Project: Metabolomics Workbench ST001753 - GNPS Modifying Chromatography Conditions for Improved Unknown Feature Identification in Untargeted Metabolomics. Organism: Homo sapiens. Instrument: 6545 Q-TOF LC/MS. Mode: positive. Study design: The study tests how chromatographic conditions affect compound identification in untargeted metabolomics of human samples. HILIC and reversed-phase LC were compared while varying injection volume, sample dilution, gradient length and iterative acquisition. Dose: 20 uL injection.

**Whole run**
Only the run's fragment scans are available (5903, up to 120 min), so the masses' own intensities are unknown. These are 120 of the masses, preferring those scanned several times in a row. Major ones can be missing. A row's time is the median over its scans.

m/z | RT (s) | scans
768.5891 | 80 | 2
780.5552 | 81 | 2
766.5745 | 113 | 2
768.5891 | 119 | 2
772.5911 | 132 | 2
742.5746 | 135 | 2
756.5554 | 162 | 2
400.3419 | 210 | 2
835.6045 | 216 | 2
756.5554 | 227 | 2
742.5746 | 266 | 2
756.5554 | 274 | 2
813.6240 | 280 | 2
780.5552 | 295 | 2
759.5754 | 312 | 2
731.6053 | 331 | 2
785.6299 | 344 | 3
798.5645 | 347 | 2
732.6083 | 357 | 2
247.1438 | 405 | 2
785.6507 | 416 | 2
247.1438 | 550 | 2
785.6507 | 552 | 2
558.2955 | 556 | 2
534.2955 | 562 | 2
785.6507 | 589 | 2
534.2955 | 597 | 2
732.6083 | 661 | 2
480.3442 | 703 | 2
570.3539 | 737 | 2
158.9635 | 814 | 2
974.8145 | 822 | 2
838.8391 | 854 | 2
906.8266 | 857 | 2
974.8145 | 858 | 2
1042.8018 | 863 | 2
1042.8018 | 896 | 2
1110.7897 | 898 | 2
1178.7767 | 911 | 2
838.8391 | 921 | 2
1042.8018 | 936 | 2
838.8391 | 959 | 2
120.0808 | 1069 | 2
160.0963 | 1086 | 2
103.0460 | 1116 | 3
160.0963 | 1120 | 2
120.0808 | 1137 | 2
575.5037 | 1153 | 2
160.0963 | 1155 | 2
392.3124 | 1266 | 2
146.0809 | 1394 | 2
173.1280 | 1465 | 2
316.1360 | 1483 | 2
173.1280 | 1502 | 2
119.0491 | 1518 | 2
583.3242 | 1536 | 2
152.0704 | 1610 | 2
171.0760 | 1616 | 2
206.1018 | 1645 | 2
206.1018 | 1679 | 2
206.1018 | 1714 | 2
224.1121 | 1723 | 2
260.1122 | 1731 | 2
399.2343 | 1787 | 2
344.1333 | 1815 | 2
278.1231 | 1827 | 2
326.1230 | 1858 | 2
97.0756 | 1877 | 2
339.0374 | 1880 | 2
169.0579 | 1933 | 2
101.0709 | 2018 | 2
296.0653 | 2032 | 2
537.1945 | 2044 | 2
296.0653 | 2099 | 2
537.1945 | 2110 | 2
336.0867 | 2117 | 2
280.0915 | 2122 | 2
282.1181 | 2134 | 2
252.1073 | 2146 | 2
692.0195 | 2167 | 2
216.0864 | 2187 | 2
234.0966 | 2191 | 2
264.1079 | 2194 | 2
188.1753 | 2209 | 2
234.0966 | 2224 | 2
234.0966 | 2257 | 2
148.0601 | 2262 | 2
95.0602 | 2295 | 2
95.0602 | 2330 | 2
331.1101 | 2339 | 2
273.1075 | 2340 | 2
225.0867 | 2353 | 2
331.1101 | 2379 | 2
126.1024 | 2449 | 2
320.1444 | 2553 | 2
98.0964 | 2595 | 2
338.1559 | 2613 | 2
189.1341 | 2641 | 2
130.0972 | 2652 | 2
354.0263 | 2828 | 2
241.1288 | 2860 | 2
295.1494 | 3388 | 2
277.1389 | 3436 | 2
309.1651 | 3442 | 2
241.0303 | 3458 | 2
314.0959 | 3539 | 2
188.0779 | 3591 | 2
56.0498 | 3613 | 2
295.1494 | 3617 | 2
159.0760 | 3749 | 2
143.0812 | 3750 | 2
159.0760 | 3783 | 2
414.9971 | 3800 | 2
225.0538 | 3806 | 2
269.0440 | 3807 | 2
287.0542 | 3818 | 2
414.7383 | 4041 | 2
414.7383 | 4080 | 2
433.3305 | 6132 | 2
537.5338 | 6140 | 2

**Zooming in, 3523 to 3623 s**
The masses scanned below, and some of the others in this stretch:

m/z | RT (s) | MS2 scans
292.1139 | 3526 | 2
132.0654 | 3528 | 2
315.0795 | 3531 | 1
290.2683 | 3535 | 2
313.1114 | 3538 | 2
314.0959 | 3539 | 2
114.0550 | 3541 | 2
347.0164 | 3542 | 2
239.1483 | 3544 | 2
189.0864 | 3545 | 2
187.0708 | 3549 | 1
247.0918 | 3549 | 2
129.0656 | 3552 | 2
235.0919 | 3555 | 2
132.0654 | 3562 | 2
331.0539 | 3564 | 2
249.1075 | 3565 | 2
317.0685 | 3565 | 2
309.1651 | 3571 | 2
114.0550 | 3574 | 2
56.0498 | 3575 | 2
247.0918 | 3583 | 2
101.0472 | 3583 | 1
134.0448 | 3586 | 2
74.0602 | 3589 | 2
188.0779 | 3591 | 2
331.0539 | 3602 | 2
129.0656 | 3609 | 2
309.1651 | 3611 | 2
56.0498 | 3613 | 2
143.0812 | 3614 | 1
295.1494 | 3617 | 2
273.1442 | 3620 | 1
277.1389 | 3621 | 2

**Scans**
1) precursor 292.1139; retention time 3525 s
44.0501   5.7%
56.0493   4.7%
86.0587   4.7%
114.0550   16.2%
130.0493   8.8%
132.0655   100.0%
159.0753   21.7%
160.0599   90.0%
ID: [M+H]+ of C10H17N3O7; best candidate, uncertain: NC(=O)CN(CCN(CC(=O)O)CC(=O)O)CC(=O)O. Class: Carboxylic acids and derivatives.
Chance of each structure for C10H17N3O7 [M+H]+: NC(=O)CN(CCN(CC(=O)O)CC(=O)O)CC(=O)O 0.67; other 0.33
Assigned peaks: 44.0501: C2H6N+; 56.0493: C3H6N+; 114.0550: C5H8NO2+; 130.0493: C5H8NO3+; 132.0655: C5H10NO3+; 159.0753: C6H11N2O3+; 160.0599: C6H10NO4+

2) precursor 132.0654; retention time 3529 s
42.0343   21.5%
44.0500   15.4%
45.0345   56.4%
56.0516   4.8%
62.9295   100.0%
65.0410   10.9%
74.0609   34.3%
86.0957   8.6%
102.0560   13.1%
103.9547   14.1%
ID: Ion C5H10NO3+, likely [M+H]+ of C5H9NO3; structure open.
Chance of each structure for C5H9NO3 [M+H]+: 3-(2-hydroxyethyl)-1,3-oxazolidin-5-one, O=C1CN(CCO)CO1 0.08; 3-(2-hydroxyethyl)-1,3-oxazolidin-4-one, O=C1COCN1CCO 0.05; other 0.87
Assigned peaks: 42.0343: C2H4N+ (C3H6O3 lost); 44.0500: C2H6N+ (C3H4O3 lost); 45.0345: C2H5O+ (C3H5NO2 lost); 74.0609: C3H8NO+ (C2H2O2 lost); 102.0560: C4H8NO2+ (CH2O lost)

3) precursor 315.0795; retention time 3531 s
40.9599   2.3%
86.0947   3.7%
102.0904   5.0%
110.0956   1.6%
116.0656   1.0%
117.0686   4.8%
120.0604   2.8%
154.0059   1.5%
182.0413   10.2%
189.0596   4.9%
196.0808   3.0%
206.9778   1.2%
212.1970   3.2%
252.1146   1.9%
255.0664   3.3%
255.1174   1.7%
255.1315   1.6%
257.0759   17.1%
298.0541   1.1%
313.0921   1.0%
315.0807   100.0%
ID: Likely EDTA, O=C(O)CN(CCN(CC(=O)O)CC(=O)O)CC(=O)O (C10H16N2O8, [M+Na]+).
Chance of each structure for C10H16N2O8 [M+Na]+: EDTA, O=C(O)CN(CCN(CC(=O)O)CC(=O)O)CC(=O)O 0.71; other 0.29
Assigned peaks: 102.0904: C5H12NO+; 110.0956: C7H12N+; 182.0413: C6H9NNaO4+; 196.0808: C6H14NO6+; 298.0541: C10H13NNaO8+ (NH3 lost); 315.0807: C10H16N2NaO8+ precursor

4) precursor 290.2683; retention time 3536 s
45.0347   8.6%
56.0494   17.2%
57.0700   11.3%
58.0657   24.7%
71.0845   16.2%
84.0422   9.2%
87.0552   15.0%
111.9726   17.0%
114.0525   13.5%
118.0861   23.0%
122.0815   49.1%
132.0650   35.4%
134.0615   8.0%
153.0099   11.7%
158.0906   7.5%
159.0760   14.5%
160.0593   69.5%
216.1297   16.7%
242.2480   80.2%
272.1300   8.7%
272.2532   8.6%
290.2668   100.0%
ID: Ion formula probably C16H36NO3+.

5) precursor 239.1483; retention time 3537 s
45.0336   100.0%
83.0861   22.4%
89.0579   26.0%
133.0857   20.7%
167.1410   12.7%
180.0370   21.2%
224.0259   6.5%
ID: [M+H]+ of C10H22O6; best candidate, uncertain: pentaethylene glycol, OCCOCCOCCOCCOCCO. Class: Organooxygen compounds. This scan alone may not settle the call.
Chance of each structure for C10H22O6 [M+H]+: pentaethylene glycol, OCCOCCOCCOCCOCCO 0.61; other 0.39
Assigned peaks: 45.0336: C2H5O+; 83.0861: C6H11+; 133.0857: C6H13O3+

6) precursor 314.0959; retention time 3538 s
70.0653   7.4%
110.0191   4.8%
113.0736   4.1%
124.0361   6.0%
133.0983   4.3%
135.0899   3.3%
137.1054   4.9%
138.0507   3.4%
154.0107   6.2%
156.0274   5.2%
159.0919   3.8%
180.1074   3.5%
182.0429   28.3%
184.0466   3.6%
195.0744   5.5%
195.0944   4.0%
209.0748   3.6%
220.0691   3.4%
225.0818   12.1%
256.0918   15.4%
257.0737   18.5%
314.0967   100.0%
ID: Ion formula probably C10H17N3NaO7+.
Assigned peaks: 70.0653: C4H8N+; 135.0899: C6H12N2Na+; 137.1054: C6H14N2Na+; 154.0107: C4H5NNaO4+; 156.0274: C4H7NNaO4+; 159.0919: C10H11N2+; 182.0429: C6H9NNaO4+; 195.0744: C7H12N2NaO3+; 220.0691: C8H11N3NaO3+ (C2H6O4 lost); 257.0737: C8H14N2NaO6+ (C2H3NO lost); 314.0967: C10H17N3NaO7+ precursor

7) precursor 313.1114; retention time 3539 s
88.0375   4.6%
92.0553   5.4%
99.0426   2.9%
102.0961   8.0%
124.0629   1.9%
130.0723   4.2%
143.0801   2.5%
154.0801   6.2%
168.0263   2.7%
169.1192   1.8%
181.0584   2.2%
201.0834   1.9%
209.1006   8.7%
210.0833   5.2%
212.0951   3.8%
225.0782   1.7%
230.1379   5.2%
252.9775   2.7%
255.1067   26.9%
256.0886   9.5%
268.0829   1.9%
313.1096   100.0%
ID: Ion formula probably C10H18N4NaO6+.
Chance of each structure for C10H18N4O6 [M+Na]+: NC(=O)CN(CCN(CC(N)=O)CC(=O)O)CC(=O)O 0.21; other 0.79
Assigned peaks: 143.0801: C4H12N2NaO2+; 169.1192: C8H18NaO2+; 181.0584: C6H10N2NaO3+; 210.0833: C7H13N3NaO3+; 255.1067: C8H16N4NaO4+ (C2H2O2 lost); 256.0886: C8H15N3NaO5+ (C2H3NO lost); 313.1096: C10H18N4NaO6+ precursor

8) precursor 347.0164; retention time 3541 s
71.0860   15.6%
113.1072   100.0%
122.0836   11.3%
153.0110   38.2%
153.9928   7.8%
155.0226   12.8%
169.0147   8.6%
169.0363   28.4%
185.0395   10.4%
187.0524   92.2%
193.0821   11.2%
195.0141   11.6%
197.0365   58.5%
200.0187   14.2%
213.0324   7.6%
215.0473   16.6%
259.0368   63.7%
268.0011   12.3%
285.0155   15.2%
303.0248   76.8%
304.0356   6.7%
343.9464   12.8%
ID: Small ions: 113.1072 C6H13N2+, 71.0860 C5H11+.

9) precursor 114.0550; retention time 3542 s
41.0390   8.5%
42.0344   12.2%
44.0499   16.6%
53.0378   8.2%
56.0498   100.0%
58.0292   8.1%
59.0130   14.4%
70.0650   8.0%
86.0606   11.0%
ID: Ion C5H8NO2+, likely [M+H]+ of C5H7NO2; structure open.
Chance of each structure for C5H7NO2 [M+H]+: N-Methylsuccinimide, CN1C(=O)CCC1=O 0.18; 2-ethylidene-1,3-oxazolidin-4-one, CC=C1NC(=O)CO1 0.03; other 0.79
Assigned peaks: 41.0390: C3H5+ (C2H3NO2 lost); 42.0344: C2H4N+ (C3H4O2 lost); 44.0499: C2H6N+ (C3H2O2 lost); 53.0378: C4H5+ (CH3NO2 lost); 56.0498: C3H6N+ (C2H2O2 lost); 58.0292: C2H4NO+ (C3H4O lost); 59.0130: C2H3O2+ (C3H5N lost); 70.0650: C4H8N+ (CO2 lost); 86.0606: C4H8NO+ (CO lost)

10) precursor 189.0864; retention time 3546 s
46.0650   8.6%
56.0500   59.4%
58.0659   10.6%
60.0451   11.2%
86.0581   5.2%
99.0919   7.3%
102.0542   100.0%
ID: Ion C7H13N2O4+, likely [M+H]+ of C7H12N2O4; structure open. Class: Carboxylic acids and derivatives.
Chance of each structure for C7H12N2O4 [M+H]+: 2-[3-(carboxymethyl)imidazolidin-1-yl]acetic acid, O=C(O)CN1CCN(CC(=O)O)C1 0.14; other 0.86
Assigned peaks: 46.0650: C2H8N+; 56.0500: C3H6N+; 58.0659: C3H8N+; 60.0451: C2H6NO+; 99.0919: C5H11N2+ (C2H2O4 lost); 102.0542: C4H8NO2+ (C3H5NO2 lost)

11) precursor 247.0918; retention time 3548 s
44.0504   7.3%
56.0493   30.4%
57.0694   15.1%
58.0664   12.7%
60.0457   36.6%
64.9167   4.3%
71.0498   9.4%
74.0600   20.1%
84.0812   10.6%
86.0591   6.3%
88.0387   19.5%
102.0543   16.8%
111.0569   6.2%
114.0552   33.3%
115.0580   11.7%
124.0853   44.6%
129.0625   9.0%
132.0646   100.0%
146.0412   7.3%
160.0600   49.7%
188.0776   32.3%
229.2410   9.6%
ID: Ion C9H15N2O6+, likely [M+H]+ of C9H14N2O6; structure open. Class: Carboxylic acids and derivatives.
Chance of each structure: O=C(O)CN(CO)CCN(CC(=O)O)CC(=O)O as [M+H-H2O]+ 0.17; O=C(O)CN(CCN1COC(=O)C1)CC(=O)O as [M+H]+ (in silico) 0.11; C=[N+](CCN(CC(=O)O)CC(=O)O)CC(=O)O as [M]+ 0.04; other 0.68
Assigned peaks: 44.0504: C2H6N+; 56.0493: C3H6N+; 57.0694: C4H9+; 71.0498: C4H7O+; 74.0600: C3H8NO+; 84.0812: C5H10N+; 86.0591: C4H8NO+; 88.0387: C3H6NO2+; 102.0543: C4H8NO2+; 114.0552: C5H8NO2+; 132.0646: C5H10NO3+; 160.0600: C6H10NO4+ (C3H5NO2 lost)

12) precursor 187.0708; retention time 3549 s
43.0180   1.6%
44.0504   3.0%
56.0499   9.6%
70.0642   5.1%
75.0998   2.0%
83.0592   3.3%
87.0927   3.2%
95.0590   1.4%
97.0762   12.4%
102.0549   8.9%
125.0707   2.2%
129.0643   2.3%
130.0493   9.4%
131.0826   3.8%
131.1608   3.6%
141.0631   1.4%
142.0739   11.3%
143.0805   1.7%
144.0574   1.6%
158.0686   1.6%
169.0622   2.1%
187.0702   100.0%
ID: Composition C7H11N2O4+; not identified further.
Assigned peaks: 43.0180: C2H3O+; 44.0504: C2H6N+; 56.0499: C3H6N+; 70.0642: C4H8N+; 83.0592: C4H7N2+; 87.0927: C4H11N2+ (C3O4 lost); 97.0762: C5H9N2+ (C2H2O4 lost); 102.0549: C4H8NO2+ (C3H3NO2 lost); 125.0707: C6H9N2O+ (CH2O3 lost); 130.0493: C5H8NO3+ (C2H3NO lost); 131.0826: C5H11N2O2+ (C2O2 lost); 143.0805: C6H11N2O2+ (CO2 lost); 187.0702: C7H11N2O4+ precursor

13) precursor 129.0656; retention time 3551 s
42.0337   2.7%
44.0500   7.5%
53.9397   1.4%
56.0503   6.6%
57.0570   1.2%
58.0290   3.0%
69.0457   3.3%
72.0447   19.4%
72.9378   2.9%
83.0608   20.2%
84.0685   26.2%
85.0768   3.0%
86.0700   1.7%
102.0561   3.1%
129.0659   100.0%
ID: Composition C5H9N2O2+; not identified further. Class: Carboxylic acids and derivatives.
Assigned peaks: 42.0337: C2H4N+ (C3H5NO2 lost); 44.0500: C2H6N+ (C3H3NO2 lost); 56.0503: C3H6N+ (C2H3NO2 lost); 58.0290: C2H4NO+ (C3H5NO lost); 69.0457: C3H5N2+ (C2H4O2 lost); 72.0447: C3H6NO+ (C2H3NO lost); 83.0608: C4H7N2+ (CH2O2 lost); 85.0768: C4H9N2+ (CO2 lost); 102.0561: C4H8NO2+ (HCN lost); 129.0659: C5H9N2O2+ precursor

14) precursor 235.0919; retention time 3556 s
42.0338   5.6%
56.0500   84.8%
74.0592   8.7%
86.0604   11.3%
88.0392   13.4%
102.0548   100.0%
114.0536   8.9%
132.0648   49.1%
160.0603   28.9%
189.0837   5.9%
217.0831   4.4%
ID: Likely Ethylenediaminetriacetic acid, O=C(O)CNCCN(CC(=O)O)CC(=O)O (C8H14N2O6, [M+H]+).
Chance of each structure for C8H14N2O6 [M+H]+: Ethylenediaminetriacetic acid, O=C(O)CNCCN(CC(=O)O)CC(=O)O 0.70; other 0.30
Assigned peaks: 42.0338: C2H4N+; 56.0500: C3H6N+; 74.0592: C3H8NO+; 86.0604: C4H8NO+; 88.0392: C3H6NO2+; 102.0548: C4H8NO2+ (*CCNCC(=O)O); 132.0648: C5H10NO3+; 160.0603: C6H10NO4+ (*CCN(CC(=O)O)CC(=O)O); 217.0831: C8H13N2O5+ (H2O lost)

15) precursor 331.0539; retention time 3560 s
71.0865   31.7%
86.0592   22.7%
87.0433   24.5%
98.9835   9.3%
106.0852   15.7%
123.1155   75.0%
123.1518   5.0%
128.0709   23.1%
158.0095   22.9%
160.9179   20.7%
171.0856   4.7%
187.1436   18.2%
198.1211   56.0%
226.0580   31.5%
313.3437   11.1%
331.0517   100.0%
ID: Small ions: 106.0852 C4H12NO2+, 87.0433 C4H7O2+, 86.0592 C4H8NO+, 71.0865 C5H11+.

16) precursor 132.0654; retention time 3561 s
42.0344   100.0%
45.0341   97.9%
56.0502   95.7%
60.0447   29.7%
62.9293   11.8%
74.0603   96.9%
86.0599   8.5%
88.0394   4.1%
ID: Composition C5H10NO3+; not identified further.
Assigned peaks: 42.0344: C2H4N+ (C3H6O3 lost); 45.0341: C2H5O+ (C3H5NO2 lost); 56.0502: C3H6N+ (C2H4O3 lost); 60.0447: C2H6NO+ (C3H4O2 lost); 74.0603: C3H8NO+ (C2H2O2 lost); 86.0599: C4H8NO+ (CH2O2 lost); 88.0394: C3H6NO2+ (C2H4O lost)

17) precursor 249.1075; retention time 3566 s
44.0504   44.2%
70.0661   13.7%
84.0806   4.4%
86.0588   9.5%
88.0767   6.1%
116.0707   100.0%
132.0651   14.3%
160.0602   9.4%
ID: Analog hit: EDTA | O=C(O)CN(CCN(CC(=O)O)CC(=O)O)CC(=O)O | [M+H]+ | delta -43.9898 | -CO2. (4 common, 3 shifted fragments) So [M+H]+ of C9H16N2O6. The link is tentative.
Assigned peaks: 44.0504: C2H6N+; 70.0661: C4H8N+; 88.0767: C4H10NO+; 116.0707: C5H10NO2+; 132.0651: C5H10NO3+; 160.0602: C6H10NO4+ (C3H7NO2 lost)

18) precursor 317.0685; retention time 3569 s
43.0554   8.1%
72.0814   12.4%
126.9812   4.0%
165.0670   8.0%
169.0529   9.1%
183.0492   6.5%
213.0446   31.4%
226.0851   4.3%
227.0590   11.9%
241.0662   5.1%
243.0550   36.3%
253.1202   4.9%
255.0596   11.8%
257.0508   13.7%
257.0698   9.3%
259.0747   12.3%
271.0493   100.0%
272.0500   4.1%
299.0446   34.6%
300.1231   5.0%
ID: Small ions: 72.0814 C4H10N+, 43.0554 C3H7+.

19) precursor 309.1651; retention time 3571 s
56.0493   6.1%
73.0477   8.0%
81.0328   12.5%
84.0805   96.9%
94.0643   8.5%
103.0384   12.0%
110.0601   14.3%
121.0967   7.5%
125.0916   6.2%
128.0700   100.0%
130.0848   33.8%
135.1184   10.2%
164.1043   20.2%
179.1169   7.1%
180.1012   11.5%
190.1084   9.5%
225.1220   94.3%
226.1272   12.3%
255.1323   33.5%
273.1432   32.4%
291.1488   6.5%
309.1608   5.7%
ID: C12H24N2O7, [M+H]+: fructosyl-lysine or an isomer (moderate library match). NC(CCCCNCC(=O)C(O)C(O)C(O)CO)C(=O)O.
Assigned peaks: 81.0328: C5H5O+; 84.0805: C5H10N+; 110.0601: C6H8NO+; 128.0700: C6H10NO2+; 180.1012: C10H14NO2+; 225.1220: C11H17N2O3+; 255.1323: C12H19N2O4+ (3 H2O lost); 273.1432: C12H21N2O5+ (2 H2O lost)

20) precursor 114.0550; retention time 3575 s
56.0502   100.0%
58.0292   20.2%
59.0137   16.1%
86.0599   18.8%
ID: Composition C5H8NO2+; not identified further. May be an in-source fragment.
Assigned peaks: 56.0502: C3H6N+ (C2H2O2 lost); 58.0292: C2H4NO+ (C3H4O lost); 59.0137: C2H3O2+ (C3H5N lost); 86.0599: C4H8NO+ (CO lost)

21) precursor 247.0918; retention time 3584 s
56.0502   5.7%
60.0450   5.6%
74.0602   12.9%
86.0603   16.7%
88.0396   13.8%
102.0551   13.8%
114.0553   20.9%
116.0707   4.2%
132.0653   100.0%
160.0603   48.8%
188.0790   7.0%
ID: Composition C9H15N2O6+; not identified further. Class: Carboxylic acids and derivatives.
Chance of each structure: O=C(O)CN(CO)CCN(CC(=O)O)CC(=O)O as [M+H-H2O]+ 0.17; C=[N+](CCN(CC(=O)O)CC(=O)O)CC(=O)O as [M]+ 0.06; other 0.77
Assigned peaks: 56.0502: C3H6N+; 60.0450: C2H6NO+; 74.0602: C3H8NO+; 86.0603: C4H8NO+; 88.0396: C3H6NO2+; 102.0551: C4H8NO2+; 114.0553: C5H8NO2+; 116.0707: C5H10NO2+; 132.0653: C5H10NO3+; 160.0603: C6H10NO4+ (C3H5NO2 lost)

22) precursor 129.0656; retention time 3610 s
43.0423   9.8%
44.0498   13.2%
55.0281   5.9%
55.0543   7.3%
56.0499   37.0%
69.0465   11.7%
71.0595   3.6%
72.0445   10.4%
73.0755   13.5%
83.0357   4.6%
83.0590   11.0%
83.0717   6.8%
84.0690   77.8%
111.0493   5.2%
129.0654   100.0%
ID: Ion C5H9N2O2+, likely [M+H]+ of C5H8N2O2; structure open.
Chance of each structure for C5H8N2O2 [M+H]+: 2-(4,5-dihydroimidazol-1-yl)acetic acid, O=C(O)CN1C=NCC1 (in silico) 0.13; 1,2,3,6-tetrahydropyrazine-5-carboxylic acid, O=C(O)C1=NCCNC1 0.05; 3-methyl-4,5-dihydroimidazole-4-carboxylic acid, CN1C=NCC1C(=O)O 0.04; 1-methyl-4,5-dihydroimidazole-4-carboxylic acid, CN1C=NC(C(=O)O)C1 0.04; other 0.74
Assigned peaks: 44.0498: C2H6N+ (C3H3NO2 lost); 55.0281: C2H3N2+ (C3H6O2 lost); 55.0543: C4H7+ (CH2N2O2 lost); 56.0499: C3H6N+ (C2H3NO2 lost); 71.0595: C3H7N2+ (C2H2O2 lost); 72.0445: C3H6NO+ (C2H3NO lost); 73.0755: C3H9N2+ (C2O2 lost); 129.0654: C5H9N2O2+ precursor

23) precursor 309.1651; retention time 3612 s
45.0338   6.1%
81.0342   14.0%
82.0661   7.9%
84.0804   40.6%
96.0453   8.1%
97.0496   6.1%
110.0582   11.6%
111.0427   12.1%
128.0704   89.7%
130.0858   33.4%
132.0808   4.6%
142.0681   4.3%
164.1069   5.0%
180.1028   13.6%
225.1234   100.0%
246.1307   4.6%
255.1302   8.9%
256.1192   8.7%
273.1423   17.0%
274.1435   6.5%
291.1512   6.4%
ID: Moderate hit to fructosyl-lysine, NC(CCCCNCC(=O)C(O)C(O)C(O)CO)C(=O)O; C12H24N2O7 as [M+H]+. The formula is firmer than the structure.
Assigned peaks: 81.0342: C5H5O+; 82.0661: C5H8N+; 84.0804: C5H10N+; 96.0453: C5H6NO+; 128.0704: C6H10NO2+; 130.0858: C6H12NO2+; 164.1069: C10H14NO+; 180.1028: C10H14NO2+; 225.1234: C11H17N2O3+; 256.1192: C12H18NO5+ (2 H2O + NH3 lost)

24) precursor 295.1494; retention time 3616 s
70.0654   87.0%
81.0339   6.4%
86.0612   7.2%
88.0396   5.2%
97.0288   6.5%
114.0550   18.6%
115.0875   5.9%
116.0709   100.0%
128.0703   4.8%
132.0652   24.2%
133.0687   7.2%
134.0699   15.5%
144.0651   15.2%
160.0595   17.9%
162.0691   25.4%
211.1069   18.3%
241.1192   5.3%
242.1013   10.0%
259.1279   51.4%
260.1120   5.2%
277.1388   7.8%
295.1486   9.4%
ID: Ion C11H23N2O7+, likely [M+H]+ of C11H22N2O7; structure open. Class: Carboxylic acids and derivatives.
Assigned peaks: 70.0654: C4H8N+; 81.0339: C5H5O+; 86.0612: C4H8NO+; 88.0396: C3H6NO2+; 97.0288: C5H5O2+; 114.0550: C5H8NO2+; 115.0875: C5H11N2O+; 116.0709: C5H10NO2+; 128.0703: C6H10NO2+; 132.0652: C5H10NO3+; 144.0651: C6H10NO3+; 160.0595: C6H10NO4+; 211.1069: C10H15N2O3+; 241.1192: C11H17N2O4+ (3 H2O lost); 242.1013: C11H16NO5+ (2 H2O + NH3 lost); 259.1279: C11H19N2O5+ (2 H2O lost); 260.1120: C11H18NO6+ (H2O + NH3 lost); 277.1388: C11H21N2O6+ (H2O lost); 295.1486: C11H23N2O7+ precursor

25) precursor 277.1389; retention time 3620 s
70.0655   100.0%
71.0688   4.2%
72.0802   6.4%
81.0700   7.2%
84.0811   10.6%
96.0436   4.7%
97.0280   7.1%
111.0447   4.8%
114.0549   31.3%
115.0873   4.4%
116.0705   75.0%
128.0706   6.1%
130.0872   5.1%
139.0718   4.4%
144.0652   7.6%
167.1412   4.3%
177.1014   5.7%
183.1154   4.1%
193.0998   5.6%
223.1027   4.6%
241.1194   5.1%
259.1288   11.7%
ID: Elutes with scan 24, and together they fit one molecule, C11H22N2O7, as [M+H]+ there and [M+H-H2O]+ here. That would make the ion C11H21N2O6+.
Chance of each structure for C11H22N2O7 [M+H-H2O]+: NC(CCCNCC(=O)C(O)C(O)C(O)CO)C(=O)O (in silico) 0.13; NC(CCCNCC1(O)OCC(O)C(O)C1O)C(=O)O 0.09; NC(CCCNCC1(O)OC(CO)C(O)C1O)C(=O)O (in silico) 0.04; NCCCC(NCC(=O)C(O)C(O)C(O)CO)C(=O)O 0.04; other 0.70
Assigned peaks: 70.0655: C4H8N+; 72.0802: C4H10N+; 81.0700: C6H9+; 84.0811: C5H10N+; 96.0436: C5H6NO+; 97.0280: C5H5O2+; 111.0447: C6H7O2+; 114.0549: C5H8NO2+; 115.0873: C5H11N2O+; 116.0705: C5H10NO2+; 128.0706: C6H10NO2+; 130.0872: C6H12NO2+; 139.0718: C3H11N2O4+; 144.0652: C6H10NO3+; 177.1014: C10H13N2O+; 241.1194: C11H17N2O4+ (2 H2O lost); 259.1288: C11H19N2O5+ (H2O lost)

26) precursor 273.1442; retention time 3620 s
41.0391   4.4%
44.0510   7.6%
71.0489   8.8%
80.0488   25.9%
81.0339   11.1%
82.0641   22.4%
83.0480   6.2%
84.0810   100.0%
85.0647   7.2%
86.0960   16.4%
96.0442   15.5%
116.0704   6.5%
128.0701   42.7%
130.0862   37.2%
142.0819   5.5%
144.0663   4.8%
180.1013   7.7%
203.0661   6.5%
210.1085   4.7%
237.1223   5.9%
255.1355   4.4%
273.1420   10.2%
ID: Composition C12H21N2O5+; not identified further. Class: Carboxylic acids and derivatives.
Assigned peaks: 41.0391: C3H5+; 71.0489: C4H7O+; 80.0488: C5H6N+; 81.0339: C5H5O+; 82.0641: C5H8N+; 83.0480: C5H7O+; 84.0810: C5H10N+; 85.0647: C5H9O+; 86.0960: C5H12N+; 96.0442: C5H6NO+; 116.0704: C5H10NO2+; 128.0701: C6H10NO2+; 130.0862: C6H12NO2+; 144.0663: C6H10NO3+; 180.1013: C10H14NO2+ (C2H7NO3 lost); 203.0661: C7H11N2O5+ (C5H10 lost); 237.1223: C12H17N2O3+ (2 H2O lost); 255.1355: C12H19N2O4+ (H2O lost); 273.1420: C12H21N2O5+ precursor

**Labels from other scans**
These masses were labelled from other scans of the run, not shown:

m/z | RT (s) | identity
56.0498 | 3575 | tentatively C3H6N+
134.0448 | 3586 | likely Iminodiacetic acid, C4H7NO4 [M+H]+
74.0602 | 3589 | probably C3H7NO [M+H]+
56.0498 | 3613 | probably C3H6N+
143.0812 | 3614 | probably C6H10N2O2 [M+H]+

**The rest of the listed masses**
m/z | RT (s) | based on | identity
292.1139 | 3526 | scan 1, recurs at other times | tentatively NC(=O)CN(CCN(CC(=O)O)CC(=O)O)CC(=O)O, C10H17N3O7 [M+H]+, usually a lab contaminant (perhaps background, or a peak's tail)
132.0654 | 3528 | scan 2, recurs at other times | probably C5H9NO3 [M+H]+ (perhaps background, or a peak's tail)
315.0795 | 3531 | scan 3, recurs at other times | likely EDTA, C10H16N2O8 [M+Na]+, usually a lab contaminant (perhaps background, or a peak's tail)
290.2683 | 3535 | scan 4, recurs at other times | tentatively C16H36NO3+ (perhaps background, or a peak's tail)
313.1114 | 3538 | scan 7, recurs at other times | tentatively C10H18N4NaO6+ (perhaps background, or a peak's tail)
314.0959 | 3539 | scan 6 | tentatively C10H17N3NaO7+
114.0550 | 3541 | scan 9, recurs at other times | probably C5H7NO2 [M+H]+ (perhaps background, or a peak's tail)
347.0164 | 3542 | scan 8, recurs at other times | unknown (perhaps background, or a peak's tail)
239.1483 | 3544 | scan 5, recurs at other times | tentatively pentaethylene glycol, C10H22O6 [M+H]+, usually a lab contaminant (perhaps background, or a peak's tail)
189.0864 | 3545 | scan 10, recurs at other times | probably C7H12N2O4 [M+H]+ (perhaps background, or a peak's tail)
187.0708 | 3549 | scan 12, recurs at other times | C7H11N2O4+ (perhaps background, or a peak's tail)
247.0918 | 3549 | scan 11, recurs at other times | probably C9H14N2O6 [M+H]+ (perhaps background, or a peak's tail)
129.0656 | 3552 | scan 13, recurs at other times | C5H9N2O2+ (perhaps background, or a peak's tail)
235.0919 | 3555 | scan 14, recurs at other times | likely Ethylenediaminetriacetic acid, C8H14N2O6 [M+H]+ (perhaps background, or a peak's tail)
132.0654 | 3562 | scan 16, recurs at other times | C5H10NO3+ (perhaps background, or a peak's tail)
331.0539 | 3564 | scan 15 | unknown
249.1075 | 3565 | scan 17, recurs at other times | probably C9H16N2O6 [M+H]+ (perhaps background, or a peak's tail)
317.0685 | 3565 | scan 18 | unknown
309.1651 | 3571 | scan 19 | tentatively fructosyl-lysine or an isomer, C12H24N2O7 [M+H]+
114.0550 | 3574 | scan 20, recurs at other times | C5H8NO2+ (perhaps background, or a peak's tail)
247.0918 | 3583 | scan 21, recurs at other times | C9H15N2O6+ (perhaps background, or a peak's tail)
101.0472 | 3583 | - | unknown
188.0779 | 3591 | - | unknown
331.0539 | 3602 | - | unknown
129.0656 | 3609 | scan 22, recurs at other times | probably C5H8N2O2 [M+H]+ (perhaps background, or a peak's tail)
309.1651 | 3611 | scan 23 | tentatively fructosyl-lysine or an isomer, C12H24N2O7 [M+H]+
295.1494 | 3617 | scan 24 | probably C11H22N2O7 [M+H]+
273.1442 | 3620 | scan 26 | C12H21N2O5+
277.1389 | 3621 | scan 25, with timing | probably [M+H-H2O]+ of the molecule that gives 295.1494 (C11H22N2O7)

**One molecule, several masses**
- At 3617 s, 2 masses probably come from one molecule, C11H22N2O7: 295.1494 [M+H]+ and 277.1389 [M+H-H2O]+.